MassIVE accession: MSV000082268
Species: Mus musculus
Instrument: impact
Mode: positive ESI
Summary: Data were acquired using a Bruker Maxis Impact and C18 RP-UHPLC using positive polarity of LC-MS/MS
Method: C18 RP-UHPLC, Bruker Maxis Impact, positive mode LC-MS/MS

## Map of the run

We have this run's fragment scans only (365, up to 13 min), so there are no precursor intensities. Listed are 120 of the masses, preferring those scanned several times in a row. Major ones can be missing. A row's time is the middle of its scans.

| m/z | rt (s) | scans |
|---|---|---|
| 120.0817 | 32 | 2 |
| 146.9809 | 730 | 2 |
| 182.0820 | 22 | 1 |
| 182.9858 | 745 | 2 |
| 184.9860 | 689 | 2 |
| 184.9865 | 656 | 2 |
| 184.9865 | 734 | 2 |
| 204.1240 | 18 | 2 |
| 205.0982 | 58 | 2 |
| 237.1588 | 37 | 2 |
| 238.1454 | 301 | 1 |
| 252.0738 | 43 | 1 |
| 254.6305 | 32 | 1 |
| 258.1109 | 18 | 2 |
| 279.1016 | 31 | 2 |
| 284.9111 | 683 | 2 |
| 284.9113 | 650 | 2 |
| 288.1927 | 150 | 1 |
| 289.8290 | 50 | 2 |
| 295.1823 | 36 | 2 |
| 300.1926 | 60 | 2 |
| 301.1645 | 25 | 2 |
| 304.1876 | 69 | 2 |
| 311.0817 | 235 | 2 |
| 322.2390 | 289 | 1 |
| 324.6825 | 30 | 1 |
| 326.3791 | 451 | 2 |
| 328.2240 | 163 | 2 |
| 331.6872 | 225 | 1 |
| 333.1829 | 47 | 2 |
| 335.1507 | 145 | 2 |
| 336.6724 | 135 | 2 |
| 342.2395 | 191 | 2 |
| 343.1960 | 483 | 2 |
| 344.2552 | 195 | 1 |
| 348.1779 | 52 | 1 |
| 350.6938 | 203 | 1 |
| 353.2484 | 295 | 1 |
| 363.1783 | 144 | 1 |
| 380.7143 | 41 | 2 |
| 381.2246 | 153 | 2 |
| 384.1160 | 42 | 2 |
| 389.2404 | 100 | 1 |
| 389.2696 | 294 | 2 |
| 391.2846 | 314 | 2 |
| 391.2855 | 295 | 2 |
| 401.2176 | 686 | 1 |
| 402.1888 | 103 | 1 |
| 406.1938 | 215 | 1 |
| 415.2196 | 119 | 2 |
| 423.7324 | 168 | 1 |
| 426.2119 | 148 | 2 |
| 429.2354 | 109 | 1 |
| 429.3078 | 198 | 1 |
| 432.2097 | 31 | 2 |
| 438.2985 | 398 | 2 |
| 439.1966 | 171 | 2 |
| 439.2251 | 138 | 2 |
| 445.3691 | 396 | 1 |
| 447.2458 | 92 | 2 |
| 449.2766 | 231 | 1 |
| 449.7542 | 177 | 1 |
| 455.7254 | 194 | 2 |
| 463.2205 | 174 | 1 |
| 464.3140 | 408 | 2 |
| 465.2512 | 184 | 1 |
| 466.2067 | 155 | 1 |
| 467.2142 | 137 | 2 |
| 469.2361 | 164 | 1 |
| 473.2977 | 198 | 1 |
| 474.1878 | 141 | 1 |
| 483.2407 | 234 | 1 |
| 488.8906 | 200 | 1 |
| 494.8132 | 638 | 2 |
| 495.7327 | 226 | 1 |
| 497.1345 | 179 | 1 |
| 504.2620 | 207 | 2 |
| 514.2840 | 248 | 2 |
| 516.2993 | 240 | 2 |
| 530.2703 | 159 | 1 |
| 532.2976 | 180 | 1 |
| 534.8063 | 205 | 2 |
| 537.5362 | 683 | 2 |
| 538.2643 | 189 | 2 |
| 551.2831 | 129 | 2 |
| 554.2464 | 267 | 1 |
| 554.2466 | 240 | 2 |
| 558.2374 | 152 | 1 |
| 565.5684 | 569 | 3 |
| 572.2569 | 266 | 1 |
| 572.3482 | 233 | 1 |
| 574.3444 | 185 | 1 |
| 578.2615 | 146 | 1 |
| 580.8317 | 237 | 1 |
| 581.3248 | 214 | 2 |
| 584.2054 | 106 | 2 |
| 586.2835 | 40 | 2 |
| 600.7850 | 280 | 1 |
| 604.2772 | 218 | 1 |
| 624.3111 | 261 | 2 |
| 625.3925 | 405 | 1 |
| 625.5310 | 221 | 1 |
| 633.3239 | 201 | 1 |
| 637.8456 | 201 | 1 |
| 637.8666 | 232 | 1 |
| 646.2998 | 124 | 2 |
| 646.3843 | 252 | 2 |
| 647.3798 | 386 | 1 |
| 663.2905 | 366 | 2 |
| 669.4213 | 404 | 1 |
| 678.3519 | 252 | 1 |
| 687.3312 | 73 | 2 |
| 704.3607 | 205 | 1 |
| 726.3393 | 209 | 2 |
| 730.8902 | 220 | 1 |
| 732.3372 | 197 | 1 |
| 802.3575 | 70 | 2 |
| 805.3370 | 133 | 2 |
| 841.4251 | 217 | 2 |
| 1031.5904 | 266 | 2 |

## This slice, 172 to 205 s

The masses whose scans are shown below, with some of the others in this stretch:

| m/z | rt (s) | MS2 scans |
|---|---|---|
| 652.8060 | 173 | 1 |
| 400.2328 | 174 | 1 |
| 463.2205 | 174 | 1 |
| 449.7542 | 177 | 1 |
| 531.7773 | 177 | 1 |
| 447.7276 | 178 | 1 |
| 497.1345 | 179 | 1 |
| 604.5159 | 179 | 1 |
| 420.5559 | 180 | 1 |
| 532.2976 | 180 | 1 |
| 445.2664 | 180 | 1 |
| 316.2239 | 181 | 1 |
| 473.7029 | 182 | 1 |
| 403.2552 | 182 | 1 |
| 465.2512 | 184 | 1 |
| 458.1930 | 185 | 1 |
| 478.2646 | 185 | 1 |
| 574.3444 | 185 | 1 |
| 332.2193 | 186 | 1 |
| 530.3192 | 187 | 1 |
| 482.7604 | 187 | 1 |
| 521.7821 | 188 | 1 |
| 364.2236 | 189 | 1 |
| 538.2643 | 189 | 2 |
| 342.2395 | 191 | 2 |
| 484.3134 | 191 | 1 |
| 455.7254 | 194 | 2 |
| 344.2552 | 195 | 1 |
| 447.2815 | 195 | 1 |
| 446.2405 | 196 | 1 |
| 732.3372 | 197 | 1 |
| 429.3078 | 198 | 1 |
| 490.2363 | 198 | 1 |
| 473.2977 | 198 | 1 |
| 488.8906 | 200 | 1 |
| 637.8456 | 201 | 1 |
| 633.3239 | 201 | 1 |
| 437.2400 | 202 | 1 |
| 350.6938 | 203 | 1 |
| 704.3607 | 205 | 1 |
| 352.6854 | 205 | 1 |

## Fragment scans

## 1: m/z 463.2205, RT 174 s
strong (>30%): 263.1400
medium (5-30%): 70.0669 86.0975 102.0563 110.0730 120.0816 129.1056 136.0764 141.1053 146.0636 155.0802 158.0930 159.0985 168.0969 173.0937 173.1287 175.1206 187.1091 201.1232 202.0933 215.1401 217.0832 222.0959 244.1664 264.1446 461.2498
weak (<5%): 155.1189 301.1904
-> Fragments: 263.1400 C14H19N2O3+, 215.1401 C10H19N2O3+, 201.1232 C9H17N2O3+, 173.0937 C7H13N2O3+. Ion formula probably C22H31N4O7+.
Structure candidates for C22H30N4O7 [M+H]+, most likely first:
  CC(NC(=O)C(N)CCC(=O)O)C(=O)N1CCCC1C(=O)NC(Cc1ccccc1)C(=O)O (in silico) 0.15
  CC(N)C(=O)NC(CCC(=O)O)C(=O)N1CCCC1C(=O)NC(Cc1ccccc1)C(=O)O (in silico) 0.03
  none of these 0.82

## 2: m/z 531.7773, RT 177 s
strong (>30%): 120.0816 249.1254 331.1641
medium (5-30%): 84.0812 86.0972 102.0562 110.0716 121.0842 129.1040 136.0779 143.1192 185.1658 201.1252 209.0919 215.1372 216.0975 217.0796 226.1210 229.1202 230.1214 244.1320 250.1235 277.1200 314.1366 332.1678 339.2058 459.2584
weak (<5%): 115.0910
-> Low-mass fragments fit 143.1192 C7H15N2O+, 129.1040 C6H13N2O+, 102.0562 C4H8NO2+, 86.0972 C5H12N+, 84.0812 C5H10N+.

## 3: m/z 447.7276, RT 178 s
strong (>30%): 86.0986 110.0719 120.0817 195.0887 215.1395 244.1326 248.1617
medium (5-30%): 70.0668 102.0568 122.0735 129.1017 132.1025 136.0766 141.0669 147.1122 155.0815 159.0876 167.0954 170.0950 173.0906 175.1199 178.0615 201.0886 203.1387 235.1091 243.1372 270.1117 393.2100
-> Not annotated.

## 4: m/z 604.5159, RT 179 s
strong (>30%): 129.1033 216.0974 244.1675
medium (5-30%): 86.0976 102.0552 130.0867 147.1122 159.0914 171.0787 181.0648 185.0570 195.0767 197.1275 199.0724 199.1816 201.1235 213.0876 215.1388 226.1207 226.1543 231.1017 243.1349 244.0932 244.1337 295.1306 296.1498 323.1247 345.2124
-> Low-mass fragments fit 102.0552 C4H8NO2+, 86.0976 C5H12N+. Commonly read as 86.0976 (leucine or isoleucine immonium), though other structures fit.

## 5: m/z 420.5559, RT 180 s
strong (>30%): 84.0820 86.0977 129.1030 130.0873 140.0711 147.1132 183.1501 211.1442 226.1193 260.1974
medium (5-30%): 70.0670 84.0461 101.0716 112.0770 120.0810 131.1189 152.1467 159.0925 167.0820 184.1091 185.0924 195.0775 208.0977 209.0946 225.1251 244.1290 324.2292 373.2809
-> Low-mass fragments fit 159.0925 C10H11N2+, 147.1132 C6H15N2O2+, 101.0716 C4H9N2O+, 86.0977 C5H12N+, 84.0820 C5H10N+. Commonly read as 86.0977 (leucine or isoleucine immonium), 84.0820 (lysine or pipecolate immonium), though other structures fit.

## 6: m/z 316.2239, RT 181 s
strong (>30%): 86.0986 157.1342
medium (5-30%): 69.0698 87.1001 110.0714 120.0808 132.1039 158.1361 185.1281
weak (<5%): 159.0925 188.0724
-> Ion formula probably C15H30N3O4+. This scan alone may not settle the call. Much of the strong signal is not assigned to this ion.

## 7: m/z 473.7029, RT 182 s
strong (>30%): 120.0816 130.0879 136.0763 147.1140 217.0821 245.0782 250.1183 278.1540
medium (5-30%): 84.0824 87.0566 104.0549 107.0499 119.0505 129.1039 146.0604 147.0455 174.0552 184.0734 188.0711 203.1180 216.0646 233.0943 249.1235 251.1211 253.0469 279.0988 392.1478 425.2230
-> Low-mass fragments fit 130.0879 C6H12NO2+, 129.1039 C6H13N2O+, 87.0566 C3H7N2O+.

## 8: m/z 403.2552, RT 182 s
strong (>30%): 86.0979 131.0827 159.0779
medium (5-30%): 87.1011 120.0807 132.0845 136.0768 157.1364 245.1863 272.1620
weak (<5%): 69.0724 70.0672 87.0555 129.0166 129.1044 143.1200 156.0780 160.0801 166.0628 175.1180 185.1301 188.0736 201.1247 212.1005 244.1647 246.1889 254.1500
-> Ion C18H35N4O6+, likely [M+H]+ of C18H34N4O6; structure open.

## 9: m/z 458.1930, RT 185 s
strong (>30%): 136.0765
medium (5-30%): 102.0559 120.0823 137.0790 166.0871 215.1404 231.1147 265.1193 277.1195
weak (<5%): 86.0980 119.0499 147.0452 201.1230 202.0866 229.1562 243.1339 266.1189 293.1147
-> Tentatively Tyr-Glu-Phe, NC(Cc1ccc(O)cc1)C(=O)NC(CCC(=O)O)C(=O)NC(Cc1ccccc1)C(=O)O or a related isomer (C23H27N3O7, [M+H]+).

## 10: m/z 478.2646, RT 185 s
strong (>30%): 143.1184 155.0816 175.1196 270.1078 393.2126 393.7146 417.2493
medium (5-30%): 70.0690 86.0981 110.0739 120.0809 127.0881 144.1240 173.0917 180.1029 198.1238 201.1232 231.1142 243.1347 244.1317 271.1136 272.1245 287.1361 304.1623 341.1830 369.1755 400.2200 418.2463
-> Losses from the precursor: C2H4O2 to 418.2463, C6H6 to 400.2200. Ion C21H37N5NaO6+, likely [M+Na]+ of C21H37N5O6; structure open. This ion alone may not settle the call.

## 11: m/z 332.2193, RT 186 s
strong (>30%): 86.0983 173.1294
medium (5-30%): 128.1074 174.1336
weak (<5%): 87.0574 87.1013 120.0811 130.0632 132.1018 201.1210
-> Ion C15H30N3O5+, likely [M+H]+ of C15H29N3O5; structure open.
Structure candidates for C15H29N3O5 [M+H]+, most likely first:
  Ser-Ile-Ile, CCC(C)C(NC(=O)C(NC(=O)C(N)CO)C(C)CC)C(=O)O 0.16
  Ser-Ile-Leu, CCC(C)C(NC(=O)C(N)CO)C(=O)NC(CC(C)C)C(=O)O 0.10
  Ser-Leu-Leu, CC(C)CC(NC(=O)C(CC(C)C)NC(=O)C(N)CO)C(=O)O 0.04
  Ser-Leu-Ile, CCC(C)C(NC(=O)C(CC(C)C)NC(=O)C(N)CO)C(=O)O 0.04
  none of these 0.66

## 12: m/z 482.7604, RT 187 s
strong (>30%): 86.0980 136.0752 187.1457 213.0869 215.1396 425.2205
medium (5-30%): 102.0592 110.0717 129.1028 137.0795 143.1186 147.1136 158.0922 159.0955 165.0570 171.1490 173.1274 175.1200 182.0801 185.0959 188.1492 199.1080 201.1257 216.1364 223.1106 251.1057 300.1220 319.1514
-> Low-mass fragments fit 86.0980 C5H12N+. Commonly read as 86.0980 (leucine or isoleucine immonium), though other structures fit.

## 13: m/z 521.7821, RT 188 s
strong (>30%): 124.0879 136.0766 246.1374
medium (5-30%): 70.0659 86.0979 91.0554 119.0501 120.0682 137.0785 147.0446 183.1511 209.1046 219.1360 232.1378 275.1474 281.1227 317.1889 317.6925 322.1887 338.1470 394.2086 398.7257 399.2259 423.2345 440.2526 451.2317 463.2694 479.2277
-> Low-mass fragments fit 91.0554 C7H7+, 86.0979 C5H12N+, 70.0659 C4H8N+.

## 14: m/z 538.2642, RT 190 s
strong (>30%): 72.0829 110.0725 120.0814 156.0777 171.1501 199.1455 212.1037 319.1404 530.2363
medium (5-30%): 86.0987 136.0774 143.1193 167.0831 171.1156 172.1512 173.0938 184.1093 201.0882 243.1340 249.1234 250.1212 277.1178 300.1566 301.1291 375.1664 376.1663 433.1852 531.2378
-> Low-mass fragments fit 143.1193 C7H15N2O+, 136.0774 C8H10NO+.

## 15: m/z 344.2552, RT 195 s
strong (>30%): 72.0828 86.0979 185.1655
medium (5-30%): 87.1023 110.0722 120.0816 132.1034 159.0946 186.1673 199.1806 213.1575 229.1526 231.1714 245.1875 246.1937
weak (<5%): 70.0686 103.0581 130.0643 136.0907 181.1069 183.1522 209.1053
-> Ion C17H34N3O4+, likely [M+H]+ of C17H33N3O4; structure open.

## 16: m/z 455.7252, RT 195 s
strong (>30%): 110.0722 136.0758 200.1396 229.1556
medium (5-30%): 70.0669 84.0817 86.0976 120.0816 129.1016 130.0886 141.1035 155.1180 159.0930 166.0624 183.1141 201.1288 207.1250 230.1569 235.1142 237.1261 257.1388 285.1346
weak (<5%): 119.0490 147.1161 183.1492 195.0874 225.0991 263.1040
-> Low-mass fragments fit 141.1035 C7H13N2O+, 86.0976 C5H12N+, 84.0817 C5H10N+. Commonly read as 86.0976 (leucine or isoleucine immonium), though other structures fit.

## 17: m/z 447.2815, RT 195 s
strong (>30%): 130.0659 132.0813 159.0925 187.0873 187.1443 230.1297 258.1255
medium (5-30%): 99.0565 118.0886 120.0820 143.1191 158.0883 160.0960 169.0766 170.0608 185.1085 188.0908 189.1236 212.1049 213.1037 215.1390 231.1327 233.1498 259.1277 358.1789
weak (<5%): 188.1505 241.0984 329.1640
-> Ion C20H39N4O7+, likely [M+H]+ of C20H38N4O7; structure open. This scan alone may not settle the call.

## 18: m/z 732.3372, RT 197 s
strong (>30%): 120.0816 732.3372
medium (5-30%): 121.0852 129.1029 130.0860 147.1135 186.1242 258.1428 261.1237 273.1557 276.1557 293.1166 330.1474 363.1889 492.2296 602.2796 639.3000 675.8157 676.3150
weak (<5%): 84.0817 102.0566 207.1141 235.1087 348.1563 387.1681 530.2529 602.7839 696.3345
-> Low-mass fragments fit 147.1135 C6H15N2O2+, 102.0566 C4H8NO2+, 84.0817 C5H10N+.

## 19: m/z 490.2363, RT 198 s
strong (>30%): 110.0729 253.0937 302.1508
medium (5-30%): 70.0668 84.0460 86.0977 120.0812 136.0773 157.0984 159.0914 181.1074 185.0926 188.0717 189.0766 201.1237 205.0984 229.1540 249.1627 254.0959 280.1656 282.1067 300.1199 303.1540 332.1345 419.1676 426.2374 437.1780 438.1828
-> Low-mass fragments fit 136.0773 C8H10NO+, 86.0977 C5H12N+. Commonly read as 136.0773 (tyrosine immonium), though other structures fit.

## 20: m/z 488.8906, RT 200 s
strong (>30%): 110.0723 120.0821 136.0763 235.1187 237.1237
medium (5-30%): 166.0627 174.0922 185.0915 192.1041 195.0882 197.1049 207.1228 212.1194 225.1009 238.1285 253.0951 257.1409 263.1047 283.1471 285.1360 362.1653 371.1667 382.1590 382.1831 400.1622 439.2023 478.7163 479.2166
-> Not annotated.

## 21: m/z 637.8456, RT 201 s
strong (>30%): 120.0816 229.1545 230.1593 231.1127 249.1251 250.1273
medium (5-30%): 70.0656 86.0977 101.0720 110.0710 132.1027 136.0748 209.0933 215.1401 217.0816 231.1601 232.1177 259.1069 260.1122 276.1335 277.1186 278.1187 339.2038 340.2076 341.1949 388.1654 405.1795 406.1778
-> Low-mass fragments fit 101.0720 C4H9N2O+, 86.0977 C5H12N+, 70.0656 C4H8N+.

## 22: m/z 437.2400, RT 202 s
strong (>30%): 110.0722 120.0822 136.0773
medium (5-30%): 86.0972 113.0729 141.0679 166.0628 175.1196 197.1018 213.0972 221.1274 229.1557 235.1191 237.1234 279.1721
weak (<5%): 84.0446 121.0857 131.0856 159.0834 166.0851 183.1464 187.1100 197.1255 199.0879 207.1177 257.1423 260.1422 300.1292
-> Ion C21H33N4O6+, likely [M+H]+ of C21H32N4O6; structure open. Likely class: Polypeptides. This scan alone may not settle the call.

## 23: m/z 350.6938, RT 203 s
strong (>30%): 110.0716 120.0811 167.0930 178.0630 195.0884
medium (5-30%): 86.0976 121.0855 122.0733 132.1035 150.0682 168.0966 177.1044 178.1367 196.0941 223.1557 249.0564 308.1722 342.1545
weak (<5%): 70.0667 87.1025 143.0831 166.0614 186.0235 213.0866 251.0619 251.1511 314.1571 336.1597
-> Low-mass fragments fit 132.1035 C6H14NO2+, 86.0976 C5H12N+.

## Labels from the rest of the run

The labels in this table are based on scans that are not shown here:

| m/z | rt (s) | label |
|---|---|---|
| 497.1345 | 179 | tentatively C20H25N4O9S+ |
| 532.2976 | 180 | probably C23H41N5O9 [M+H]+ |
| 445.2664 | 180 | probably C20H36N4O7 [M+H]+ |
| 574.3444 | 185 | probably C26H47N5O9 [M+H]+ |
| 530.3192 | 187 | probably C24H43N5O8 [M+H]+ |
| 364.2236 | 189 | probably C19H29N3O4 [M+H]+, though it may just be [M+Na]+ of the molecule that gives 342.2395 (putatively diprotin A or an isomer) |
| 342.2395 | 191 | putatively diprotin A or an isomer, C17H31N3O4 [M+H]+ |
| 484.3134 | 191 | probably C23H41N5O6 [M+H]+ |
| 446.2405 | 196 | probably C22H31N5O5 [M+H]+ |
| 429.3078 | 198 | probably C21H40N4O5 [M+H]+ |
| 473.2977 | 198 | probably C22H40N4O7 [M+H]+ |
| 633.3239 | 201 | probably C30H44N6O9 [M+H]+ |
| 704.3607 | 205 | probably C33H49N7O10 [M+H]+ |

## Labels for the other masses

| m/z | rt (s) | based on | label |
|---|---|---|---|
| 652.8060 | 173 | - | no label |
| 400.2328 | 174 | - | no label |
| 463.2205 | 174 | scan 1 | tentatively C22H31N4O7+ |
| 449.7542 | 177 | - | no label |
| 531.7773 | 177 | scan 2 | no label |
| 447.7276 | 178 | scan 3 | no label |
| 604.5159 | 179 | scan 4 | no label |
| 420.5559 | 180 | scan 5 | no label |
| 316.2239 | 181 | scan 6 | tentatively C15H30N3O4+ (the spectrum may be mixed) |
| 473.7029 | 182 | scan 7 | no label |
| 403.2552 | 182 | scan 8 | probably C18H34N4O6 [M+H]+ |
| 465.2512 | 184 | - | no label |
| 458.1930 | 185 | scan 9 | tentatively Tyr-Glu-Phe or an isomer, C23H27N3O7 [M+H]+ |
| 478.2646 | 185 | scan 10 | probably C21H37N5O6 [M+Na]+ |
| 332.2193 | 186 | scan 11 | probably C15H29N3O5 [M+H]+ |
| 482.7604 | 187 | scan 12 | no label |
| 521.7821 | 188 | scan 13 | no label |
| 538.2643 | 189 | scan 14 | no label |
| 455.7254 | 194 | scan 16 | no label |
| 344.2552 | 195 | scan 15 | probably C17H33N3O4 [M+H]+ |
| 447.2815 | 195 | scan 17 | probably C20H38N4O7 [M+H]+ |
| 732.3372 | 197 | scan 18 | no label |
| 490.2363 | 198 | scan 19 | no label |
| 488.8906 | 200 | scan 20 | no label |
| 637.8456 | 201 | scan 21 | no label |
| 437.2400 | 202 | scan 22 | probably C21H32N4O6 [M+H]+ |
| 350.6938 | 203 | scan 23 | no label |
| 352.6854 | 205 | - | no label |